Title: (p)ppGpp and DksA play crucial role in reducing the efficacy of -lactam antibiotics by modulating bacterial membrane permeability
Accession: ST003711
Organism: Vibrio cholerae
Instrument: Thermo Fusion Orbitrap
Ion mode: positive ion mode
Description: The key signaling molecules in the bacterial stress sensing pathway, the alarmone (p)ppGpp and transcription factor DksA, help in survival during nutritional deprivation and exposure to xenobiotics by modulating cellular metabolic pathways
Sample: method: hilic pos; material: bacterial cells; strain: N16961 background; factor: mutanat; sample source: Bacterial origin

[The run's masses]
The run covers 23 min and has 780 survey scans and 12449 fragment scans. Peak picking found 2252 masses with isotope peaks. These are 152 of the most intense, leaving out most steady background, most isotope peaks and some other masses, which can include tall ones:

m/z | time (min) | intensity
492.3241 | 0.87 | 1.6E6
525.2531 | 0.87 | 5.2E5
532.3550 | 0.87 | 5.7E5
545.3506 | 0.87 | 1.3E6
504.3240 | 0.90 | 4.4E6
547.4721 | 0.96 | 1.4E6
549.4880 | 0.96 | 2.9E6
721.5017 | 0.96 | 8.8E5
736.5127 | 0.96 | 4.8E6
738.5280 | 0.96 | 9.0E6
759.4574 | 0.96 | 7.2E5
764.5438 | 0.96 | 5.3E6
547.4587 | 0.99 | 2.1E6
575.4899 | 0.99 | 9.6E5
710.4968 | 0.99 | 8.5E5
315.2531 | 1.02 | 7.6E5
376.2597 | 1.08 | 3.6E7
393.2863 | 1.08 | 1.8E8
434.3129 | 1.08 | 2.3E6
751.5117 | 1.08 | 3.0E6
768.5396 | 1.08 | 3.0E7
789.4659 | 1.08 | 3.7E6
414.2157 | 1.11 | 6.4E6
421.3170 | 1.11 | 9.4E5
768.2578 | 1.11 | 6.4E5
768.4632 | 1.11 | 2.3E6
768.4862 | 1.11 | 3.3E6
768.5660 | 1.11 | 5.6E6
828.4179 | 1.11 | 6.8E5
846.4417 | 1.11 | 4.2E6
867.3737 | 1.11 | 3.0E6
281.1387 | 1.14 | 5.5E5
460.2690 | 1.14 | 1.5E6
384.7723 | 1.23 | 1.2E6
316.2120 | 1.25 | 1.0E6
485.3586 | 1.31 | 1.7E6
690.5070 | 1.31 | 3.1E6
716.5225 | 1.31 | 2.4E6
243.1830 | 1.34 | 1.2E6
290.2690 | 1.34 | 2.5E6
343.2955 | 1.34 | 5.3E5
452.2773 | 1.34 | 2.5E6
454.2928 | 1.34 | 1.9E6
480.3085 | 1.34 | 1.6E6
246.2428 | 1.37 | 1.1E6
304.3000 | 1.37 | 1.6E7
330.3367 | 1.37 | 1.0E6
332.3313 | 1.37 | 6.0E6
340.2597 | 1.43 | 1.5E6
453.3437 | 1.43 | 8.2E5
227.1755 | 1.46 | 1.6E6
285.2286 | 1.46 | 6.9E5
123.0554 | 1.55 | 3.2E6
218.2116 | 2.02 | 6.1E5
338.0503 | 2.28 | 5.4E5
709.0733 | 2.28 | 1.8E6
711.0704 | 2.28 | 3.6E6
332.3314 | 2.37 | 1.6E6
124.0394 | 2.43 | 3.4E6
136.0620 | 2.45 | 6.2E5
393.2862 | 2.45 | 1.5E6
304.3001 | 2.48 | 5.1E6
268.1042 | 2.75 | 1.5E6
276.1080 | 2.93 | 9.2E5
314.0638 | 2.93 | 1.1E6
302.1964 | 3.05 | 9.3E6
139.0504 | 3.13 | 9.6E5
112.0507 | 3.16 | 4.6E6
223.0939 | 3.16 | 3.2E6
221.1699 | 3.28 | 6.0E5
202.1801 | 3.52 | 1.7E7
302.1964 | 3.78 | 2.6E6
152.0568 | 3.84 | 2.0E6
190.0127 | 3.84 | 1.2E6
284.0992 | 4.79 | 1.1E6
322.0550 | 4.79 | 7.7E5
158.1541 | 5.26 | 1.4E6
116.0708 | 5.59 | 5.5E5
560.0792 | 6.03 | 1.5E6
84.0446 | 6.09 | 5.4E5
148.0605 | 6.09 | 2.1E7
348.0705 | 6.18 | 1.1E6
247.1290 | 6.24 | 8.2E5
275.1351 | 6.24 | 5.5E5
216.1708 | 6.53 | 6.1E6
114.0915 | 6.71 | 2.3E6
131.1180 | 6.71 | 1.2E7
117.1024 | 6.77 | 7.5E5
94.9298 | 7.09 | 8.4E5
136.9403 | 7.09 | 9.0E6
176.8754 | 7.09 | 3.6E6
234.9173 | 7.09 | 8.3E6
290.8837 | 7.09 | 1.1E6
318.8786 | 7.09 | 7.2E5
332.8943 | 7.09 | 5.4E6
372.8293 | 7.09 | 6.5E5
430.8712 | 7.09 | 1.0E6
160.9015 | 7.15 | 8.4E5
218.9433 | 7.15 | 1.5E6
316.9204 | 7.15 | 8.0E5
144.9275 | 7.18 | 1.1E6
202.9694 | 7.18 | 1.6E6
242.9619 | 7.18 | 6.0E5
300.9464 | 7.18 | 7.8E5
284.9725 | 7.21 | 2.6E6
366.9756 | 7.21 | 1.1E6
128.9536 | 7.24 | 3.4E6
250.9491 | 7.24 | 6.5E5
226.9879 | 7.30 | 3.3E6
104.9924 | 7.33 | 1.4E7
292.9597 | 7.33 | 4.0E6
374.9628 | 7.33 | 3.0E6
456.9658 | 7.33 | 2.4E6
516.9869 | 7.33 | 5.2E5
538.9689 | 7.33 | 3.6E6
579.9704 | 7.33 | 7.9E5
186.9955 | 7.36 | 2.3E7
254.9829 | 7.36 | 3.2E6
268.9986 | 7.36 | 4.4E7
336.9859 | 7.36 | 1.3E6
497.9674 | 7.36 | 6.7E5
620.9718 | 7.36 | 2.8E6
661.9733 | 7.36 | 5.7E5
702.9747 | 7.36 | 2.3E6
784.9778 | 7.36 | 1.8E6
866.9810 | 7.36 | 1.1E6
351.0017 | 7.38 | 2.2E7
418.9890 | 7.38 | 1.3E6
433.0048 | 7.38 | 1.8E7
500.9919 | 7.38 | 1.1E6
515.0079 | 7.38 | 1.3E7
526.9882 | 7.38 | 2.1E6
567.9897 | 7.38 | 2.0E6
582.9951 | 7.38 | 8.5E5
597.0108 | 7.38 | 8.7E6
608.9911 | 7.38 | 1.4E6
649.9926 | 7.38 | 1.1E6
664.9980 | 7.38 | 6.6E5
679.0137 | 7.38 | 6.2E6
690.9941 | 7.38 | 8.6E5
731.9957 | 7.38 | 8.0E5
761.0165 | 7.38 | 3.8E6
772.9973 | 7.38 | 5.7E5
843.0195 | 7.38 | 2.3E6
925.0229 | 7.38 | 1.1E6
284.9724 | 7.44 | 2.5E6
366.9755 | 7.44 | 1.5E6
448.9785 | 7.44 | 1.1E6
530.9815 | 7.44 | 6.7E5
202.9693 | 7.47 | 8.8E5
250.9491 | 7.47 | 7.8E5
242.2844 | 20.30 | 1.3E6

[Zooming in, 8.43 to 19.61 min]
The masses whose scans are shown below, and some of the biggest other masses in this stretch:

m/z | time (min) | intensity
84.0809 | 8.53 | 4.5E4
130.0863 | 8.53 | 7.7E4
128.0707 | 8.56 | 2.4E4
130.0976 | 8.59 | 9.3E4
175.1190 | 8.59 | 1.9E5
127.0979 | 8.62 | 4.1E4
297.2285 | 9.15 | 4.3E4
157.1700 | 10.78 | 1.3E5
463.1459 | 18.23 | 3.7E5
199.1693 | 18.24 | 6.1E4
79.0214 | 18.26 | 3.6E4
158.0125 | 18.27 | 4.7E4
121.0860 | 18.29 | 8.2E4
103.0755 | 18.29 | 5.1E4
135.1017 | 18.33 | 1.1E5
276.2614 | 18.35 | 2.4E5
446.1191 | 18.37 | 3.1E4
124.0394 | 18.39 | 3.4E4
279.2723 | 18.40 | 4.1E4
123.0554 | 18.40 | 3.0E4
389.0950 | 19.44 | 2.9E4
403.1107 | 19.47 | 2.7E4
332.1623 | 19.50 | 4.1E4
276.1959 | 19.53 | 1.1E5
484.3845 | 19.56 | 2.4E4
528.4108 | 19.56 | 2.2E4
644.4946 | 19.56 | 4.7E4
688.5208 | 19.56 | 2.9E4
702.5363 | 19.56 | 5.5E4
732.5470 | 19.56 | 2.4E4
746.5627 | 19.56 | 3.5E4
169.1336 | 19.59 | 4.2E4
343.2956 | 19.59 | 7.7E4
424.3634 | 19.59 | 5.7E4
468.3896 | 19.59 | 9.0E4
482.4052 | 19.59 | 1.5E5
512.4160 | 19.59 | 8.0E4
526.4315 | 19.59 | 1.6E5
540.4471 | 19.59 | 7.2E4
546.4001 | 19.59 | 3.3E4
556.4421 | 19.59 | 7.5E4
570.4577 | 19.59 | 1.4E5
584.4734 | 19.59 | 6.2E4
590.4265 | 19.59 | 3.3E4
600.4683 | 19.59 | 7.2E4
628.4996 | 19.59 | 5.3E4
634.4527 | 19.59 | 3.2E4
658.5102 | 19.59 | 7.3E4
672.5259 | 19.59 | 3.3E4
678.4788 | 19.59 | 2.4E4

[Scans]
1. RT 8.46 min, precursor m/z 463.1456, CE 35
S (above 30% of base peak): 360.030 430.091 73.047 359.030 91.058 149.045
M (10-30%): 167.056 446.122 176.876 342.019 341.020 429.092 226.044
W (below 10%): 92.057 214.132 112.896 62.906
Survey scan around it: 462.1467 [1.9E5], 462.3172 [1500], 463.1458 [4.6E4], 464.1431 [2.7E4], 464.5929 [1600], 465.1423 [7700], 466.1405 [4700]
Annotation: Likely siloxane background ion.

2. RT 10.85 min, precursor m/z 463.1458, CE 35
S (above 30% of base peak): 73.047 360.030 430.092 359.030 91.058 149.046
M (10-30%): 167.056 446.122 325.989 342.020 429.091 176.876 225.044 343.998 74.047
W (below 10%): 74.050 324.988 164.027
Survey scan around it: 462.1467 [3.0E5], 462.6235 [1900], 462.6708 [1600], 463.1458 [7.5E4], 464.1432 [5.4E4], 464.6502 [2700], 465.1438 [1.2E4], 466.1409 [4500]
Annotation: Likely siloxane background ion.

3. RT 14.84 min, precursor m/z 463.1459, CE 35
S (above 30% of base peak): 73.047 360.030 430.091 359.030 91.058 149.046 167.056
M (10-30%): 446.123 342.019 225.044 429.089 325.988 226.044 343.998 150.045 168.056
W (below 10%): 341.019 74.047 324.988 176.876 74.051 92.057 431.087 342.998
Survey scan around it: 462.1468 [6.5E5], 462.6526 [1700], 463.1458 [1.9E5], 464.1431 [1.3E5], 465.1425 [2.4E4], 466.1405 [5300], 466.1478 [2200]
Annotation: Likely siloxane background ion.

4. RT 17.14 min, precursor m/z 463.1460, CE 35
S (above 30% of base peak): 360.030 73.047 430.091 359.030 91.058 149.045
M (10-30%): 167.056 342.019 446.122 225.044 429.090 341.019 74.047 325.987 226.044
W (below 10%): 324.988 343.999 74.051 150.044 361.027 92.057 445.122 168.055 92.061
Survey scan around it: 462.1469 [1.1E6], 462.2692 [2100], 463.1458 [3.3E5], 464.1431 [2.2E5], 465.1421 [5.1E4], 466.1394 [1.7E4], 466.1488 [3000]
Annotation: Likely siloxane background ion.

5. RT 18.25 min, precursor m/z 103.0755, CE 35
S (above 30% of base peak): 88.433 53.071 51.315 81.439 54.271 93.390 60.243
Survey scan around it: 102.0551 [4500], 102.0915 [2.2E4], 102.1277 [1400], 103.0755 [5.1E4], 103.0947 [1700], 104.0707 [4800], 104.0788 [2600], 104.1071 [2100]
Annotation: The ion is C5H11O2+. This scan alone may not settle the call. Much of the strong signal is not assigned to this ion.

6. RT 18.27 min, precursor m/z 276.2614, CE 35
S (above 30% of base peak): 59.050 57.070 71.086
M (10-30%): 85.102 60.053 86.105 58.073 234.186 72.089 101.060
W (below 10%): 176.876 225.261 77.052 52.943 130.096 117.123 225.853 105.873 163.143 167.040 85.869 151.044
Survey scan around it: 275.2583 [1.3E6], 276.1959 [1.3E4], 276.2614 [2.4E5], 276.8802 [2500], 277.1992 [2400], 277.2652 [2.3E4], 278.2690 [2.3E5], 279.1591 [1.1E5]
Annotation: Ion C16H35O3+, likely [M+H]+ of C16H34O3; structure open. The selected precursor is its M+1 isotope peak.

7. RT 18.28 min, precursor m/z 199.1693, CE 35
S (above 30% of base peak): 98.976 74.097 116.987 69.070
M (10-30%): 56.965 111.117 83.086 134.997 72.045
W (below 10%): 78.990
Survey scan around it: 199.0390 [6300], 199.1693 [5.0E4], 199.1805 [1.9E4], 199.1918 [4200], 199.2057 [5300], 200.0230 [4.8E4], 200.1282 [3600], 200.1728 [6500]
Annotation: Ion formula probably C12H23O2+. Much of the strong signal is not assigned to this ion.

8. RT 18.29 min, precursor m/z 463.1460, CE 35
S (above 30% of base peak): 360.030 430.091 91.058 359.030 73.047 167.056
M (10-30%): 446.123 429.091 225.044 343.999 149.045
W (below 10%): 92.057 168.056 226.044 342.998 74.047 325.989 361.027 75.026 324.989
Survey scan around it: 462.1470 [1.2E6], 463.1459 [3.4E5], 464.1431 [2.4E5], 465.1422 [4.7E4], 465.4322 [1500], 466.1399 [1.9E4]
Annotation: Likely siloxane background ion.

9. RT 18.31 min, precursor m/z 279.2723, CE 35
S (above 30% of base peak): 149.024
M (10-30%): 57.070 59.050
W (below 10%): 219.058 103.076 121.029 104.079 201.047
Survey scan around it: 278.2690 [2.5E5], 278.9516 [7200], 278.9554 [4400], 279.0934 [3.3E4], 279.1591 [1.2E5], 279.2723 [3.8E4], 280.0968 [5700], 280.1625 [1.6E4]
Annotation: The ion is C15H36NO3+. The selected precursor is its M+1 isotope peak. The spectrum may be mixed.

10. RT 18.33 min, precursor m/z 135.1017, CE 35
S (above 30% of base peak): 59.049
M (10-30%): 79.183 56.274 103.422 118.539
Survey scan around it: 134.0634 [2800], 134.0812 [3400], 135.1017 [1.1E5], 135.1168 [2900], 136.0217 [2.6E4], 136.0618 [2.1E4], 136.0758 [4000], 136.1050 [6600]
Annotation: Ion C6H15O3+, likely [M+H]+ of C6H14O3; structure open. This scan alone may not settle the call.
Annotated peaks:
  m/z 59.049 C3H7O+ (C3H8O2 lost)
Structure candidates for C6H14O3 [M+H]+, most likely first:
  1,2,6-Hexanetriol, OCCCCC(O)CO: 0.31
  Diglyme, COCCOCCOC: 0.08
  poly(propylene glycol) macromolecule, CC(O)COC(C)CO: 0.07
  none of these: 0.54

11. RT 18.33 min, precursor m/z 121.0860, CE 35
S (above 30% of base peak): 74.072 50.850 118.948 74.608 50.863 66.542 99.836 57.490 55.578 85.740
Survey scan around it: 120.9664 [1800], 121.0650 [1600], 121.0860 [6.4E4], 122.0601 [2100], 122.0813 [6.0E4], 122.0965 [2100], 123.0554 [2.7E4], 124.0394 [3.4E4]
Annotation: The ion is C5H13O3+. This scan alone may not settle the call. Much of the strong signal is not assigned to this ion.

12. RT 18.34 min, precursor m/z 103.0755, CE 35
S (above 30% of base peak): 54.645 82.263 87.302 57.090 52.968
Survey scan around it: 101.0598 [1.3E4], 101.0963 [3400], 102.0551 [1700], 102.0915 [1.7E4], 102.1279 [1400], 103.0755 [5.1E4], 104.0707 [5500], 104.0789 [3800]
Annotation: Ion formula probably C5H11O2+. This scan alone may not settle the call. Much of the strong signal is not assigned to this ion.

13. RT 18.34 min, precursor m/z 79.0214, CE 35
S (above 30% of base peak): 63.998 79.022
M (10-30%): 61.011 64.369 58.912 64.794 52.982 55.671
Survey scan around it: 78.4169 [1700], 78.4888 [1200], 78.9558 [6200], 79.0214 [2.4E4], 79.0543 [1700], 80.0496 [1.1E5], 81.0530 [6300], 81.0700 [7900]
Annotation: The ion is C2H7OS+.
Annotated peaks:
  m/z 79.022 precursor
  m/z 61.011 C2H5S+ (H2O lost)
Structure candidates for C2H6OS [M+H]+, most likely first:
  Dimethyl sulfoxide, C[S+](C)[O-]: 0.20
  2-Mercaptoethanol, OCCS: 0.05
  1-sulfanylethanol, CC(O)S: 0.03
  none of these: 0.72

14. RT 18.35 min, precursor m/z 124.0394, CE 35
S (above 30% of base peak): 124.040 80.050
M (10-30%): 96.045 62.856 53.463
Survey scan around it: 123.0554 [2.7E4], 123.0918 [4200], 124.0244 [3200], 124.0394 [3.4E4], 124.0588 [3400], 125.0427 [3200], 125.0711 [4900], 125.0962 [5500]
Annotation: [M+H]+ of C6H5NO2; best candidate, uncertain: nicotinic acid, O=C(O)c1cccnc1.
Annotated peaks:
  m/z 124.040 precursor
  m/z 96.045 C5H6NO+ (CO lost)
  m/z 80.050 C5H6N+ (CO2 lost)
Structure candidates for C6H5NO2 [M+H]+, most likely first:
  nicotinic acid, O=C(O)c1cccnc1: 0.54
  Isonicotinic acid, O=C(O)c1ccncc1: 0.10
  none of these: 0.36

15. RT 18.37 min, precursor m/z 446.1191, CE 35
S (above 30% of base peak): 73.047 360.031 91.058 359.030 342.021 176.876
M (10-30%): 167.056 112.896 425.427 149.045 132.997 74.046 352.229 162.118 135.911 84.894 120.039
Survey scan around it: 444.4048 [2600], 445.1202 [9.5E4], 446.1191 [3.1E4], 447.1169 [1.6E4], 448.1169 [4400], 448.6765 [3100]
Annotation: Likely siloxane background ion.

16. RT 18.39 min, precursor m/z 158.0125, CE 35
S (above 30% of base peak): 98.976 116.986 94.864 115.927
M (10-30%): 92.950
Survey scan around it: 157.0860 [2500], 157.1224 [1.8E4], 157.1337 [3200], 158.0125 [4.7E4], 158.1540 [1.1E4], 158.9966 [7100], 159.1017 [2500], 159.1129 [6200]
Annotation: Likely inorganic or metal-containing ion.

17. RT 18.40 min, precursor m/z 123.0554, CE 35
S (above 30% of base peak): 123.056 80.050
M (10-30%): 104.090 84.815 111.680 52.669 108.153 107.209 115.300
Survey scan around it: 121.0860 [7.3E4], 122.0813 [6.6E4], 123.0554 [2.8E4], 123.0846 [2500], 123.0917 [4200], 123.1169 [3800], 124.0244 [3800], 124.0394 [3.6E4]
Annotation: The ion is C6H7N2O+. This scan alone may not settle the call.

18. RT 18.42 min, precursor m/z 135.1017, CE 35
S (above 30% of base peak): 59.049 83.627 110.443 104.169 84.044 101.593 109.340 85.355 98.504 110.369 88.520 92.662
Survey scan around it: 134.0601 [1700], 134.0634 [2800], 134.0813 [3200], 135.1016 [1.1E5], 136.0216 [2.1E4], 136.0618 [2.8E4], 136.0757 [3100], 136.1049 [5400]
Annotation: The ion is C6H15O3+. This scan alone may not settle the call. Much of the strong signal is not assigned to this ion.

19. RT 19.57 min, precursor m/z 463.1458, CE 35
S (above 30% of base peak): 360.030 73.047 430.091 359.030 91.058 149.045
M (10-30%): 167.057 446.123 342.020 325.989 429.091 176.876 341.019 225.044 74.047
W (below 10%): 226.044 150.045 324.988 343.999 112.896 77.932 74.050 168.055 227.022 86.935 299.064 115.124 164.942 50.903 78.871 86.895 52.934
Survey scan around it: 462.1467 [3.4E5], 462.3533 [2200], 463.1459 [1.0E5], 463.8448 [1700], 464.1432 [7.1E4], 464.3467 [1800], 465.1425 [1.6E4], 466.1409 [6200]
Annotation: Likely siloxane background ion.

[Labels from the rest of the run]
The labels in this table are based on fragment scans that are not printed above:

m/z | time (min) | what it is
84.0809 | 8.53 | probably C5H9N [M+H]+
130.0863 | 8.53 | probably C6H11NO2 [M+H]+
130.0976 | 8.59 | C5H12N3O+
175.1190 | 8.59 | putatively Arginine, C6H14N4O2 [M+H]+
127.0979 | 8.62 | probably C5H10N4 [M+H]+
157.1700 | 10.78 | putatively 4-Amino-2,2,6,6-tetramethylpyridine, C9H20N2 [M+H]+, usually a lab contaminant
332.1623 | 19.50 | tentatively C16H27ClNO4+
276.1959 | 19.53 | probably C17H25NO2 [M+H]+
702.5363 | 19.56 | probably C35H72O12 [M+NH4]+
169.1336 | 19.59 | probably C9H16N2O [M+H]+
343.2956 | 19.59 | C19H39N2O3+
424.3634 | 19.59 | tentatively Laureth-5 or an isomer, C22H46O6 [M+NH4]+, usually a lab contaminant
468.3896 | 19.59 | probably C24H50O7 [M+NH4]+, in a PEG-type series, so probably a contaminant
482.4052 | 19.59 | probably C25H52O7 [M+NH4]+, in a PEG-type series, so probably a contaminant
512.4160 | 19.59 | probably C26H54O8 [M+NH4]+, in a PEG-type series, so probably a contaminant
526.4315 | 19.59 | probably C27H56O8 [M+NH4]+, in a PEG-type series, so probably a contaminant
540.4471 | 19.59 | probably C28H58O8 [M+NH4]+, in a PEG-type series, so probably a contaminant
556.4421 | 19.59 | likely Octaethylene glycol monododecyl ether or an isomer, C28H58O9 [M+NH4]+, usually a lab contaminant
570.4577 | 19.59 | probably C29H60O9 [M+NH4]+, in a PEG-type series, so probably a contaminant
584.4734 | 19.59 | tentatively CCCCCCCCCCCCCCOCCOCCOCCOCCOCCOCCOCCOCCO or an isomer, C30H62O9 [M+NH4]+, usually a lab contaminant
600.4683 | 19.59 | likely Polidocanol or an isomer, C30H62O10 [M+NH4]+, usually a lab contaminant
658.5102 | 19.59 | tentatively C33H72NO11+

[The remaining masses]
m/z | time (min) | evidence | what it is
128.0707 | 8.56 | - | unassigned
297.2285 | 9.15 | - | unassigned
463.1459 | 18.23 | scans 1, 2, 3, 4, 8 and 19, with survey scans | probably an isotope peak of 462.1469
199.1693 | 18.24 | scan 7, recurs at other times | tentatively C12H23O2+ (the spectrum may be mixed) (perhaps background, or a peak's tail)
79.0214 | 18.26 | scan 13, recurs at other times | C2H7OS+ (perhaps background, or a peak's tail)
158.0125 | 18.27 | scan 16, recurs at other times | probably an inorganic or metal-containing ion (perhaps background, or a peak's tail)
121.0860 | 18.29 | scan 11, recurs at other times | probably C5H13O3+ (the spectrum may be mixed) (perhaps background, or a peak's tail)
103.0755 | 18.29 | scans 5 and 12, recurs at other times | probably C5H11O2+ (the spectrum may be mixed) (perhaps background, or a peak's tail)
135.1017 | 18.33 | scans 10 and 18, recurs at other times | probably C6H14O3 [M+H]+ (perhaps background, or a peak's tail)
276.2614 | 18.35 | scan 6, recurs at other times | perhaps an isotope peak of C16H35O3+ (perhaps background, or a peak's tail)
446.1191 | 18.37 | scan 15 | probably a siloxane background ion
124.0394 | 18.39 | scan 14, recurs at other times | tentatively nicotinic acid, C6H5NO2 [M+H]+ (perhaps background, or a peak's tail)
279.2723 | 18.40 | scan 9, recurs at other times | perhaps an isotope peak of C15H36NO3+ (perhaps background, or a peak's tail)
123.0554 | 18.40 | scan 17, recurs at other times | probably C6H7N2O+ (perhaps background, or a peak's tail)
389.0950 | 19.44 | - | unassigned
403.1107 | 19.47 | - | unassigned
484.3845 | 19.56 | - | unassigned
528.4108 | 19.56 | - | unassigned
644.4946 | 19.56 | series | probably an ethoxylated polymer, one of a series 44.026 Da apart in neutral mass
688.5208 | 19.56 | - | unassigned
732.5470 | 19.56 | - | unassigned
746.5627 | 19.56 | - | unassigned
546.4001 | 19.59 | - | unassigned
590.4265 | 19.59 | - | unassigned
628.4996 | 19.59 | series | probably an ethoxylated polymer, one of a series 44.026 Da apart in neutral mass
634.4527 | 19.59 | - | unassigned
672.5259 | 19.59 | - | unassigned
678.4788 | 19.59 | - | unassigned